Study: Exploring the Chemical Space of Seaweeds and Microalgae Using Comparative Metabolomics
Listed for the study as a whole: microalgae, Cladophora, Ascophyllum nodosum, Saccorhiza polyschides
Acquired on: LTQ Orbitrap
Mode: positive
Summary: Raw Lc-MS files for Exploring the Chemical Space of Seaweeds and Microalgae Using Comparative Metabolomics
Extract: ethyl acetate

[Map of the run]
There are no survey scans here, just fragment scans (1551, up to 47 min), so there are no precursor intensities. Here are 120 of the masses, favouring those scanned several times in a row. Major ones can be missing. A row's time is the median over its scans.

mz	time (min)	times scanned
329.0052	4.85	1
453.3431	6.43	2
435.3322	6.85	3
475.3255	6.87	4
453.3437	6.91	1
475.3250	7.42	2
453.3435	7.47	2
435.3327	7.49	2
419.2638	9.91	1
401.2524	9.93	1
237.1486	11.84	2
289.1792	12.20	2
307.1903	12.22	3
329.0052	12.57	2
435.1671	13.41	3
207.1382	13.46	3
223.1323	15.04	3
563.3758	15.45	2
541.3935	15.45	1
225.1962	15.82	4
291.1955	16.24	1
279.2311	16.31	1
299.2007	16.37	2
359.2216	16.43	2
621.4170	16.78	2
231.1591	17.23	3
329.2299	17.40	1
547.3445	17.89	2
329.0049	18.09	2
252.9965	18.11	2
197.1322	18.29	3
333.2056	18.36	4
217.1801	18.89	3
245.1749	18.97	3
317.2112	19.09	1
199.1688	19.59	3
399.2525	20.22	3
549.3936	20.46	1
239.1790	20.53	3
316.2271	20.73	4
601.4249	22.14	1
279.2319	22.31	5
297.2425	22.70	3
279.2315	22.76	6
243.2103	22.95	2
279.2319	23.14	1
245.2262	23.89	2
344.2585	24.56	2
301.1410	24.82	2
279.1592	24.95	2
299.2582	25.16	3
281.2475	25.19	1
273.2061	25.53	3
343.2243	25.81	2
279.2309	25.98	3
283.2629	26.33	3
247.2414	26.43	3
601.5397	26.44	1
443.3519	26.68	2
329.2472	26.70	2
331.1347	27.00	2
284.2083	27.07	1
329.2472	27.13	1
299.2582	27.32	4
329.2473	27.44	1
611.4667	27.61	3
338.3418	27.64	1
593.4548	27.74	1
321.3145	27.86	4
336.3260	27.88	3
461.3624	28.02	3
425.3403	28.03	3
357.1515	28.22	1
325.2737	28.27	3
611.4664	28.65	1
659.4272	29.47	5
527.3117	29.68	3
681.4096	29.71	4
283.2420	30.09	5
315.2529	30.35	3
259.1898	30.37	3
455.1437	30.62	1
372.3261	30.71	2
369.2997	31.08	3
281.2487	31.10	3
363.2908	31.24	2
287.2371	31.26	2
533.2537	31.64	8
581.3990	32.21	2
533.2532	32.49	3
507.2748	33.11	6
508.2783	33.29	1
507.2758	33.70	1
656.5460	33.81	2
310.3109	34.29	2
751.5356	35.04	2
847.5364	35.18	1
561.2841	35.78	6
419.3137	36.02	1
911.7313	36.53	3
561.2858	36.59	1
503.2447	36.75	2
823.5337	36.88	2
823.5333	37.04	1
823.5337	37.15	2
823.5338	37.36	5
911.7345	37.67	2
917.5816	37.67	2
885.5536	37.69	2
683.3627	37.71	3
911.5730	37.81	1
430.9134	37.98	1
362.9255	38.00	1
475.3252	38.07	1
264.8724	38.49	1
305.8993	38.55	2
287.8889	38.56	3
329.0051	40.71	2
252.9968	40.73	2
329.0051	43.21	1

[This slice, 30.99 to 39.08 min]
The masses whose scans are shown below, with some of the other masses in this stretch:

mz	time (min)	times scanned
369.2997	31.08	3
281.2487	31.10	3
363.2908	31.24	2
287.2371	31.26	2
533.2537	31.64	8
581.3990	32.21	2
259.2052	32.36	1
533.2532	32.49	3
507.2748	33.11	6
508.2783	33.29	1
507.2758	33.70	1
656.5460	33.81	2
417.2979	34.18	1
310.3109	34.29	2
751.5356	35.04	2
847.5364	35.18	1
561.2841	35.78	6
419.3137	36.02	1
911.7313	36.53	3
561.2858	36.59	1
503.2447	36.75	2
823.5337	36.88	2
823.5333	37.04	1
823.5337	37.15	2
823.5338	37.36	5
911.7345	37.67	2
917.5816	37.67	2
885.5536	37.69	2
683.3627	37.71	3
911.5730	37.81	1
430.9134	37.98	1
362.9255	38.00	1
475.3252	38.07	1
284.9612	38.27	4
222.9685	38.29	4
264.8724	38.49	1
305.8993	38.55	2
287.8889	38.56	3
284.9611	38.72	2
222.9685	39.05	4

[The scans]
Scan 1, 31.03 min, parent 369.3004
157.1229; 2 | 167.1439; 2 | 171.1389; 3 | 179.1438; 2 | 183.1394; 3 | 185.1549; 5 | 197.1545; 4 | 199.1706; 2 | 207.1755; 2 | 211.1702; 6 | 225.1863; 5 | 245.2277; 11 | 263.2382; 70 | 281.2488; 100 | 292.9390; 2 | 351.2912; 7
Ion C22H41O4+, likely [M+H]+ of C22H40O4; structure open.

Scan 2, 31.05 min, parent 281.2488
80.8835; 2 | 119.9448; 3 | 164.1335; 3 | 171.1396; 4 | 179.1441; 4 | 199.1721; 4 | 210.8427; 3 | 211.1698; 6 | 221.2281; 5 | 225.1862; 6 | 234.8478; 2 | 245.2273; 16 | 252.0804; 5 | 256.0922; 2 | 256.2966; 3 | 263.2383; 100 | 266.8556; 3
Mass differences fit H2O to 263.2383, 2 H2O to 245.2273.

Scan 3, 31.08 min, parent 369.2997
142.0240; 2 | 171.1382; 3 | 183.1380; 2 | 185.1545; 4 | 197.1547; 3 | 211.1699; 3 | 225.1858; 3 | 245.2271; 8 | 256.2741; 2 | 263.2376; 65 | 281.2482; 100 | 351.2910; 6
Ion C22H41O4+, likely [M+H]+ of C22H40O4; structure open. Likely class: Fatty Acyls.
Peaks:
m/z 263.2376 C18H31O+ (C4H10O3 lost)
m/z 281.2482 C18H33O2+ (C4H8O2 lost)
Candidates for C22H40O4 [M+H]+, with the chance of each:
12-butanoyloxyoctadec-9-enoic acid, CCCCCCC(CC=CCCCCCCCC(=O)O)OC(=O)CCC: 0.12
12-(2-methylpropanoyloxy)octadec-9-enoic acid, CCCCCCC(CC=CCCCCCCCC(=O)O)OC(=O)C(C)C: 0.05
8-butanoyloxyoctadec-9-enoic acid, CCCCCCCCC=CC(CCCCCCC(=O)O)OC(=O)CCC: 0.05
other: 0.78

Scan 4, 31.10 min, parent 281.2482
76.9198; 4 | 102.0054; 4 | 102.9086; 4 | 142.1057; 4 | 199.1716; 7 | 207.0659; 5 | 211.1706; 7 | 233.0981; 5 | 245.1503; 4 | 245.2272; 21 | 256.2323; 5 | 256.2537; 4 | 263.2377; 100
Mass differences fit H2O to 263.2377, 2 H2O to 245.2272. Formula candidates: C18H33O2+, score 0.65. The first would be C18H32O2 as [M+H]+. If C18H33O2+: fragment formulas: 263.2377 C18H31O+, 245.2272 C18H29+.

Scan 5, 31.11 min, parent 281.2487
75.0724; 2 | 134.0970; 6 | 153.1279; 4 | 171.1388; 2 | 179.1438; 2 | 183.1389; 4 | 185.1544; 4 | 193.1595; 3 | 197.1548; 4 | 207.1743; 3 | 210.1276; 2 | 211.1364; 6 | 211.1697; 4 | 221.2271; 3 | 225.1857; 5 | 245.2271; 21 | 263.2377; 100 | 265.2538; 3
Ion C18H33O2+, likely [M+H]+ of C18H32O2; structure open.
Peaks:
m/z 185.1544 C11H21O2+ (C7H12 lost)
m/z 211.1697 C13H23O2+ (C5H10 lost)
m/z 225.1857 C14H25O2+ (C4H8 lost)
m/z 245.2271 C18H29+ (2 H2O lost)
m/z 263.2377 C18H31O+ (H2O lost)

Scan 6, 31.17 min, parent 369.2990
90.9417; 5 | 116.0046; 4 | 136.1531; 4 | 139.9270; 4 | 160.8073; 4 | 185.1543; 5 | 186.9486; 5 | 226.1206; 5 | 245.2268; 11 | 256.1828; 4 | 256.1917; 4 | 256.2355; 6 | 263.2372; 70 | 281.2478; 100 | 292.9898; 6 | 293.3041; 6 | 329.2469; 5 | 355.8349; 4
Formula candidates: C22H41O4+, score 0.26.

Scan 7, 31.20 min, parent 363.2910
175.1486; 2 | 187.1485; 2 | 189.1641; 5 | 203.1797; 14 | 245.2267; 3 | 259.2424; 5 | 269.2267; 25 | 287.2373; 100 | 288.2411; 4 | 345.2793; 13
Tentative composition C23H39O3+.
Peaks:
m/z 189.1641 C14H21+ (C9H18O3 lost)
m/z 203.1797 C15H23+ (C8H16O3 lost)
m/z 259.2424 C19H31+ (C4H8O3 lost)
m/z 269.2267 C20H29+
m/z 287.2373 C20H31O+ (C3H8O2 lost)
m/z 345.2793 C23H37O2+ (H2O lost)

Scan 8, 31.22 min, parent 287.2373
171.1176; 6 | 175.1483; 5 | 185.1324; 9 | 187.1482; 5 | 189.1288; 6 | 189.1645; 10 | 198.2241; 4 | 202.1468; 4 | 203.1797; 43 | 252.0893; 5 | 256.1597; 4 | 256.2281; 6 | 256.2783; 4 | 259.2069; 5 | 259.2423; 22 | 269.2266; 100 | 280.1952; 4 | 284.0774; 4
Ion C20H31O+, likely [M+H]+ of C20H30O; structure open.
Peaks:
m/z 171.1176 C13H15+ (C7H16O lost)
m/z 175.1483 C13H19+ (C7H12O lost)
m/z 185.1324 C14H17+ (C6H14O lost)
m/z 187.1482 C14H19+ (C6H12O lost)
m/z 189.1645 C14H21+ (C6H10O lost)
m/z 203.1797 C15H23+ (C5H8O lost)
m/z 259.2423 C19H31+ (CO lost)
m/z 269.2266 C20H29+ (H2O lost)

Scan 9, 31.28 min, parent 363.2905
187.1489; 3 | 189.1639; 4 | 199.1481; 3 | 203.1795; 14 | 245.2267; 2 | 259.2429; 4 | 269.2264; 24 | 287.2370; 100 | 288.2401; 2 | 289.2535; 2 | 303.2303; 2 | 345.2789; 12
Tentative composition C23H39O3+.
Peaks:
m/z 203.1795 C15H23+ (C8H16O3 lost)
m/z 269.2264 C20H29+
m/z 287.2370 C20H31O+ (C3H8O2 lost)
m/z 345.2789 C23H37O2+ (H2O lost)

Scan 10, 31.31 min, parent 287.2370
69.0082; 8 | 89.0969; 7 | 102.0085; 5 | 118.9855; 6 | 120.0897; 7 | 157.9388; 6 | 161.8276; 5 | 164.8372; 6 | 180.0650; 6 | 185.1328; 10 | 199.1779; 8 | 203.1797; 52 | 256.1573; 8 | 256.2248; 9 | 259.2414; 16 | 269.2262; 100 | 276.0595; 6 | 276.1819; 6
Ion formula C20H31O+; adduct and structure open.
Peaks:
m/z 89.0969 C5H13O+ (C15H18 lost)
m/z 185.1328 C14H17+ (C6H14O lost)
m/z 203.1797 C15H23+ (C5H8O lost)
m/z 259.2414 C19H31+ (CO lost)
m/z 269.2262 C20H29+ (H2O lost)

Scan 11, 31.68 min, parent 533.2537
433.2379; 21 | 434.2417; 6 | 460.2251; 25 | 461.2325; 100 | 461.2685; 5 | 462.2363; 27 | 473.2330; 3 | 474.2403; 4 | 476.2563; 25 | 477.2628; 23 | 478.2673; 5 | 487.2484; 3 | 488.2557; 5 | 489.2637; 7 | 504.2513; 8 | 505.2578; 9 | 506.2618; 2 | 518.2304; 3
Level 4: C32H37O7+.
Peaks:
m/z 433.2379 C28H33O4+ (C4H4O3 lost)
m/z 460.2251 C29H32O5+•
m/z 461.2325 C29H33O5+ (C3H4O2 lost)
m/z 461.2685 C30H37O4+ (C2O3 lost)
m/z 476.2563 C30H36O5+•
m/z 477.2628 C30H37O5+ (C2O2 lost)
m/z 489.2637 C31H37O5+ (CO2 lost)
m/z 505.2578 C31H37O6+ (CO lost)

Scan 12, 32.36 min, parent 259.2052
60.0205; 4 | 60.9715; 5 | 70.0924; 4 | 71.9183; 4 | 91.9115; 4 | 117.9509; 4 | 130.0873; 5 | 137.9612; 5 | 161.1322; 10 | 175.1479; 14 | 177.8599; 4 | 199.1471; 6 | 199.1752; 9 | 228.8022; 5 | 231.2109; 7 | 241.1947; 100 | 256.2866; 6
Mass differences fit H2O to 241.1947. Formula candidates: C18H27O+, score 0.91. If C18H27O+: fragment formulas: 241.1947 C18H25+, 231.2109 C17H27+, 199.1471 C15H19+, 175.1479 C13H19+, 161.1322 C12H17+.

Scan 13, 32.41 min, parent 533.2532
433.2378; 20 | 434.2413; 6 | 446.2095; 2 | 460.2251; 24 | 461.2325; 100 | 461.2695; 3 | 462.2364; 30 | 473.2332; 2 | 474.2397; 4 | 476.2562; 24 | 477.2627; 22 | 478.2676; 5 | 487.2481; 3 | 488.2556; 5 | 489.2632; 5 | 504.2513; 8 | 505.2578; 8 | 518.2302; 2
Formula candidates: C24H41N2O9S+, score 0.40.

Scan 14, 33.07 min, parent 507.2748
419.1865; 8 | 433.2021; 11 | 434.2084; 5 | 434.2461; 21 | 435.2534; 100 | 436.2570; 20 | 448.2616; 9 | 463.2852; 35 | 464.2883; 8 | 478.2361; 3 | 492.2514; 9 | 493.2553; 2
Precursor ion composition C31H39O6+; no structure assigned.
Peaks:
m/z 419.1865 C26H27O5+ (C5H12O lost)
m/z 433.2021 C27H29O5+ (C4H10O lost)
m/z 434.2461 C28H34O4+•
m/z 435.2534 C28H35O4+ (C3H4O2 lost)
m/z 463.2852 C30H39O4+ (CO2 lost)

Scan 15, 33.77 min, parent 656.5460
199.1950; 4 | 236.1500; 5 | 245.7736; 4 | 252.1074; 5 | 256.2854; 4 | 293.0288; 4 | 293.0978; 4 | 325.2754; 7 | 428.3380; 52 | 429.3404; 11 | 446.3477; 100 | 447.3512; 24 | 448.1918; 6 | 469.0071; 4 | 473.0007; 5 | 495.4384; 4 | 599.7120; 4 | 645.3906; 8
Formula candidates: C38H74NO7+, score 0.34. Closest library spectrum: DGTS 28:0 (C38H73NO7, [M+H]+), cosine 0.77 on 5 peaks; too weak to name it.

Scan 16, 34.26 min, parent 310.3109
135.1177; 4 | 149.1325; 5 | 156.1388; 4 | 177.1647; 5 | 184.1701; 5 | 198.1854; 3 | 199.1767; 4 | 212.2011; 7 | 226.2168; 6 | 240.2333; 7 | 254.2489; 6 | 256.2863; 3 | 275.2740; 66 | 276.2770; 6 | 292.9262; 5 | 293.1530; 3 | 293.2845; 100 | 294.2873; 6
Ion formula C20H40NO+; adduct and structure open.
Peaks:
m/z 149.1325 C11H17+
m/z 184.1701 C11H22NO+ (C9H18 lost)
m/z 212.2011 C13H26NO+ (C7H14 lost)
m/z 226.2168 C14H28NO+ (C6H12 lost)
m/z 275.2740 C20H35+ (H2O + NH3 lost)
m/z 293.2845 C20H37O+ (NH3 lost)

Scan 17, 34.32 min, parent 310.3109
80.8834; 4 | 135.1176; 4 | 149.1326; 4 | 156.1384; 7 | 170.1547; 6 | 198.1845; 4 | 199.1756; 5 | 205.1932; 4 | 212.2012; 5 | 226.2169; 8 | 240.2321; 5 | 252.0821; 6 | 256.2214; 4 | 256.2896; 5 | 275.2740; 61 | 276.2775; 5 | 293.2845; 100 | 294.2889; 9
Tentative composition C20H40NO+.
Peaks:
m/z 149.1326 C11H17+
m/z 156.1384 C9H18NO+ (C11H22 lost)
m/z 170.1547 C10H20NO+ (C10H20 lost)
m/z 198.1845 C12H24NO+ (C8H16 lost)
m/z 212.2012 C13H26NO+ (C7H14 lost)
m/z 226.2169 C14H28NO+ (C6H12 lost)
m/z 240.2321 C15H30NO+ (C5H10 lost)
m/z 275.2740 C20H35+ (H2O + NH3 lost)
m/z 293.2845 C20H37O+ (NH3 lost)

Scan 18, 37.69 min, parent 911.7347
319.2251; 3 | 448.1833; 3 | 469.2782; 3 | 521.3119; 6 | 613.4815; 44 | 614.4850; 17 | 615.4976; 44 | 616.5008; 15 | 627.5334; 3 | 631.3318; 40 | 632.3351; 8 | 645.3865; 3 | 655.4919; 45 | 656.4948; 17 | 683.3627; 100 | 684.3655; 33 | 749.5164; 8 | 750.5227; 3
Tentative composition C55H100NaO8+. This scan alone may not settle the call.

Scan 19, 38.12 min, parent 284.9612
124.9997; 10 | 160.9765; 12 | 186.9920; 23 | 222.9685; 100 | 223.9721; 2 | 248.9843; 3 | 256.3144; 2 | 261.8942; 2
Neutral formula C6H12Cl3O4P ([M+H]+); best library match Tris(2-chloroethyl) phosphate, SMILES O=P(OCCCl)(OCCCl)OCCCl.
Peaks:
m/z 248.9843 C6H12Cl2O4P+ (HCl lost)

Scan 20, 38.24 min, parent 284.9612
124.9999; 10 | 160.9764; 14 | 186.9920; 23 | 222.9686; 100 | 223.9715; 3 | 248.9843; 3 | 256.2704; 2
Tris(2-chloroethyl) phosphate, C6H12Cl3O4P, [M+H]+, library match (level 2). SMILES O=P(OCCCl)(OCCCl)OCCCl.
Peaks:
m/z 248.9843 C6H12Cl2O4P+ (HCl lost)

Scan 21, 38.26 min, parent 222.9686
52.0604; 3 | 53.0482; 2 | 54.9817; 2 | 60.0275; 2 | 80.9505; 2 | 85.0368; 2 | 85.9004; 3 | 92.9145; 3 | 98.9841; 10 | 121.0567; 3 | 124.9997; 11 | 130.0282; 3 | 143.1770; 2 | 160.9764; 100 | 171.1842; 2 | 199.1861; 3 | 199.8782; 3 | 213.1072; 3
Ion formula C4H10Cl2O4P+; adduct and structure open. May be an in-source fragment.

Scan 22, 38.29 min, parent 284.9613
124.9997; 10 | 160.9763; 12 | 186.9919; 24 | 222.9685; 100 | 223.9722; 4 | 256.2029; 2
Tris(2-chloroethyl) phosphate, C6H12Cl3O4P, [M+H]+, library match (level 2). SMILES O=P(OCCCl)(OCCCl)OCCCl

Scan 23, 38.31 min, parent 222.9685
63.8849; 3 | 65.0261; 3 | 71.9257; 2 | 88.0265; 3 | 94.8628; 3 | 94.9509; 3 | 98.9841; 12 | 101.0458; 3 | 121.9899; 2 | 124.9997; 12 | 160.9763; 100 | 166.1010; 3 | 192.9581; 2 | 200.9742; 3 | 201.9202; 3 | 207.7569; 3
Ion formula C4H10Cl2O4P+; adduct and structure open. May be an in-source fragment.

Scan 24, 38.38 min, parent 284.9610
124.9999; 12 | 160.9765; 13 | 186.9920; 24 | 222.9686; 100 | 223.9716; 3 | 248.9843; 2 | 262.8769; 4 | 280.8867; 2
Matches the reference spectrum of Tris(2-chloroethyl) phosphate. Formula C6H12Cl3O4P, ion [M+H]+, structure O=P(OCCCl)(OCCCl)OCCCl.
Peaks:
m/z 248.9843 C6H12Cl2O4P+ (HCl lost)

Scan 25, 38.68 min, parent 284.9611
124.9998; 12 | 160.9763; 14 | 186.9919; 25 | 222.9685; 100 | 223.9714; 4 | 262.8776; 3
[M+H]+ of Tris(2-chloroethyl) phosphate (C6H12Cl3O4P); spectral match. O=P(OCCCl)(OCCCl)OCCCl

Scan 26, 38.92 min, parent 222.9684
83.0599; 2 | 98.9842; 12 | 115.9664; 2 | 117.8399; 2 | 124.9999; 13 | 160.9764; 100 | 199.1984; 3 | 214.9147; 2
Tentative composition C4H10Cl2O4P+. May be an in-source fragment.

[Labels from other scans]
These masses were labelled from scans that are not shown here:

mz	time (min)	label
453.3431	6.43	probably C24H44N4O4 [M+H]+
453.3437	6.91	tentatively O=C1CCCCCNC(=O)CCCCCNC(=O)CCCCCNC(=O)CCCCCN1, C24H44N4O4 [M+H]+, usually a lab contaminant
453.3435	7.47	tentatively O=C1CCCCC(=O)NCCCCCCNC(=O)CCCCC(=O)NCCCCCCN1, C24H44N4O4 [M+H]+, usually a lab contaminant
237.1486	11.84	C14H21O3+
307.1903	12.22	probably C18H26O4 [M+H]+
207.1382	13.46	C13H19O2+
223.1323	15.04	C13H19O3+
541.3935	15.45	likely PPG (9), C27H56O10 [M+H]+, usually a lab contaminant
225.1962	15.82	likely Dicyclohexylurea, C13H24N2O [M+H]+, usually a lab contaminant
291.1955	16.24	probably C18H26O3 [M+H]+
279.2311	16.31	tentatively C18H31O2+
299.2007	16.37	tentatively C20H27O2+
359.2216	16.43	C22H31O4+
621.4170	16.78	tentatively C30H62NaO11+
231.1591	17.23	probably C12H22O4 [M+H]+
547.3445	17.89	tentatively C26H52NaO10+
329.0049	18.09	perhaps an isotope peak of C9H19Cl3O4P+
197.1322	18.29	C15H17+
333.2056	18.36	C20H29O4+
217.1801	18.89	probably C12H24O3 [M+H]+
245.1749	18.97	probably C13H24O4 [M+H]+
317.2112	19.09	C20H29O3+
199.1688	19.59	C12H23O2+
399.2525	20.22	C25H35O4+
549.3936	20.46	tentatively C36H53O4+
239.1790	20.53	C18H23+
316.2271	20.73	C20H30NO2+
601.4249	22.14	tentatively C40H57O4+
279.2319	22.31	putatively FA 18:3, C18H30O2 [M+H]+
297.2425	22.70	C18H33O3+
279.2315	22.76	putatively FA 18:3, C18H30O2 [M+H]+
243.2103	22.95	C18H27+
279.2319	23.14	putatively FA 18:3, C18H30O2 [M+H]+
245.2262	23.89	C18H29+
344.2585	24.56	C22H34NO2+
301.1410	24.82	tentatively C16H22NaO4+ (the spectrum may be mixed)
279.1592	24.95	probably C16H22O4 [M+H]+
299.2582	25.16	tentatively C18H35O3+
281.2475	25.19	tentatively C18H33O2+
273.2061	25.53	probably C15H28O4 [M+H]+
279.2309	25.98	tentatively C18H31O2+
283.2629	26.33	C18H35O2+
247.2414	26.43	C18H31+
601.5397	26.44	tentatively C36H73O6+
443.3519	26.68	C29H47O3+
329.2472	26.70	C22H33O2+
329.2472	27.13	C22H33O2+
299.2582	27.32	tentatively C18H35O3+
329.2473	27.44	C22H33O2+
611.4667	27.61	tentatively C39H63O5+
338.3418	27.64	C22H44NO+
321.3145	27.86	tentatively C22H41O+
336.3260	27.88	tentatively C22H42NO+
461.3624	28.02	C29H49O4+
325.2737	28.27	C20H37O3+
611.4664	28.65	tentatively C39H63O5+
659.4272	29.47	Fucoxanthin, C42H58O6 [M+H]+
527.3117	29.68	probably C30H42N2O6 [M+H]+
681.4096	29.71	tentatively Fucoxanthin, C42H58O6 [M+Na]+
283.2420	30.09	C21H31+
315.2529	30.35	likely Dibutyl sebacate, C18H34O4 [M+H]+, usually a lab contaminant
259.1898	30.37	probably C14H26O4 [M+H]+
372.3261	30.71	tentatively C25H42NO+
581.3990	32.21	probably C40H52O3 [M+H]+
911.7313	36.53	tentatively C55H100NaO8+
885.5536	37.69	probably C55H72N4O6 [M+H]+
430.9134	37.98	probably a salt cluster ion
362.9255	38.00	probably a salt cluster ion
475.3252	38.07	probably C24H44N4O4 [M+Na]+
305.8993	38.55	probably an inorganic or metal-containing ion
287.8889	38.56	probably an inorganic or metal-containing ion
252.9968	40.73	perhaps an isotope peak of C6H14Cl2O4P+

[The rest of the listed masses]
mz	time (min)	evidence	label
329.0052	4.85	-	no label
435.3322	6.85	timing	probably [M+H-H2O]+ of the molecule that gives 453.3437 (tentatively O=C1CCCCCNC(=O)CCCCCNC(=O)CCCCCNC(=O)CCCCCN1), usually a lab contaminant
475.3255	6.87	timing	probably [M+Na]+ of the molecule that gives 453.3437 (tentatively O=C1CCCCCNC(=O)CCCCCNC(=O)CCCCCNC(=O)CCCCCN1), usually a lab contaminant
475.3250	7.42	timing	probably [M+Na]+ of the molecule that gives 453.3435 (tentatively O=C1CCCCC(=O)NCCCCCCNC(=O)CCCCC(=O)NCCCCCCN1), usually a lab contaminant
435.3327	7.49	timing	probably [M+H-H2O]+ of the molecule that gives 453.3435 (tentatively O=C1CCCCC(=O)NCCCCCCNC(=O)CCCCC(=O)NCCCCCCN1), usually a lab contaminant
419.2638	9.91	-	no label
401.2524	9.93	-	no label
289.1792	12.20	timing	probably [M+H-H2O]+ of the molecule that gives 307.1903 (C18H26O4)
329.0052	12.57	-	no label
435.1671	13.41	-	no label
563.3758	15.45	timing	probably [M+Na]+ of the molecule that gives 541.3935 (likely PPG (9)), usually a lab contaminant
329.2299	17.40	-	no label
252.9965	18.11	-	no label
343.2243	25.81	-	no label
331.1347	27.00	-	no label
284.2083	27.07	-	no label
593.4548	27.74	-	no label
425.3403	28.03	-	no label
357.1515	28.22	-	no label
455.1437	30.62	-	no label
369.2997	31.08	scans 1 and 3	probably C22H40O4 [M+H]+
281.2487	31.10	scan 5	probably C18H32O2 [M+H]+
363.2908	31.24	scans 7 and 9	tentatively C23H39O3+
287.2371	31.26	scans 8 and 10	probably C20H30O [M+H]+
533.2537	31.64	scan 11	C32H37O7+
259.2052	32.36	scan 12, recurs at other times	no label (perhaps background, or a peak's tail)
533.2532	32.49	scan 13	no label
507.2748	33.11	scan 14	C31H39O6+
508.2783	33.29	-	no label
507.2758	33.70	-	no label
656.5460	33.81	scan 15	no label
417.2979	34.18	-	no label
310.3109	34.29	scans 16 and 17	C20H40NO+
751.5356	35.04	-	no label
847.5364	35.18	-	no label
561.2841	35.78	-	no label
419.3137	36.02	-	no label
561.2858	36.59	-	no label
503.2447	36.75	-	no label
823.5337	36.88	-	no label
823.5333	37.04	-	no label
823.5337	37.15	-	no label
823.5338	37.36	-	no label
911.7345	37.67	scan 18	tentatively C55H100NaO8+
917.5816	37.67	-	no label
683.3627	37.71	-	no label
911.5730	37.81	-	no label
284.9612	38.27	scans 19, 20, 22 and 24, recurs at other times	putatively Tris(2-chloroethyl) phosphate, C6H12Cl3O4P [M+H]+, usually a lab contaminant (perhaps background, or a peak's tail)
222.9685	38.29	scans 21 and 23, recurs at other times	probably C4H10Cl2O4P+ (perhaps background, or a peak's tail)
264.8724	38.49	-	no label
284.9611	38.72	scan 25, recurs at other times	putatively Tris(2-chloroethyl) phosphate, C6H12Cl3O4P [M+H]+, usually a lab contaminant (perhaps background, or a peak's tail)
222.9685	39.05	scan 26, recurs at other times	tentatively C4H10Cl2O4P+ (perhaps background, or a peak's tail)
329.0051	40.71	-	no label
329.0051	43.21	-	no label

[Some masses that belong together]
- At 6.91 min, 3 masses probably come from one molecule, tentatively O=C1CCCCCNC(=O)CCCCCNC(=O)CCCCCNC(=O)CCCCCN1 (C24H44N4O4), usually a lab contaminant: 453.3437 [M+H]+, 475.3255 [M+Na]+ and 435.3322 [M+H-H2O]+.
- At 7.47 min, 3 masses probably come from one molecule, tentatively O=C1CCCCC(=O)NCCCCCCNC(=O)CCCCC(=O)NCCCCCCN1 (C24H44N4O4), usually a lab contaminant: 453.3435 [M+H]+, 475.3250 [M+Na]+ and 435.3327 [M+H-H2O]+.
- At 12.22 min, 2 masses probably come from one molecule, C18H26O4: 307.1903 [M+H]+ and 289.1792 [M+H-H2O]+.
- At 15.45 min, 2 masses probably come from one molecule, likely PPG (9) (C27H56O10), usually a lab contaminant: 541.3935 [M+H]+ and 563.3758 [M+Na]+.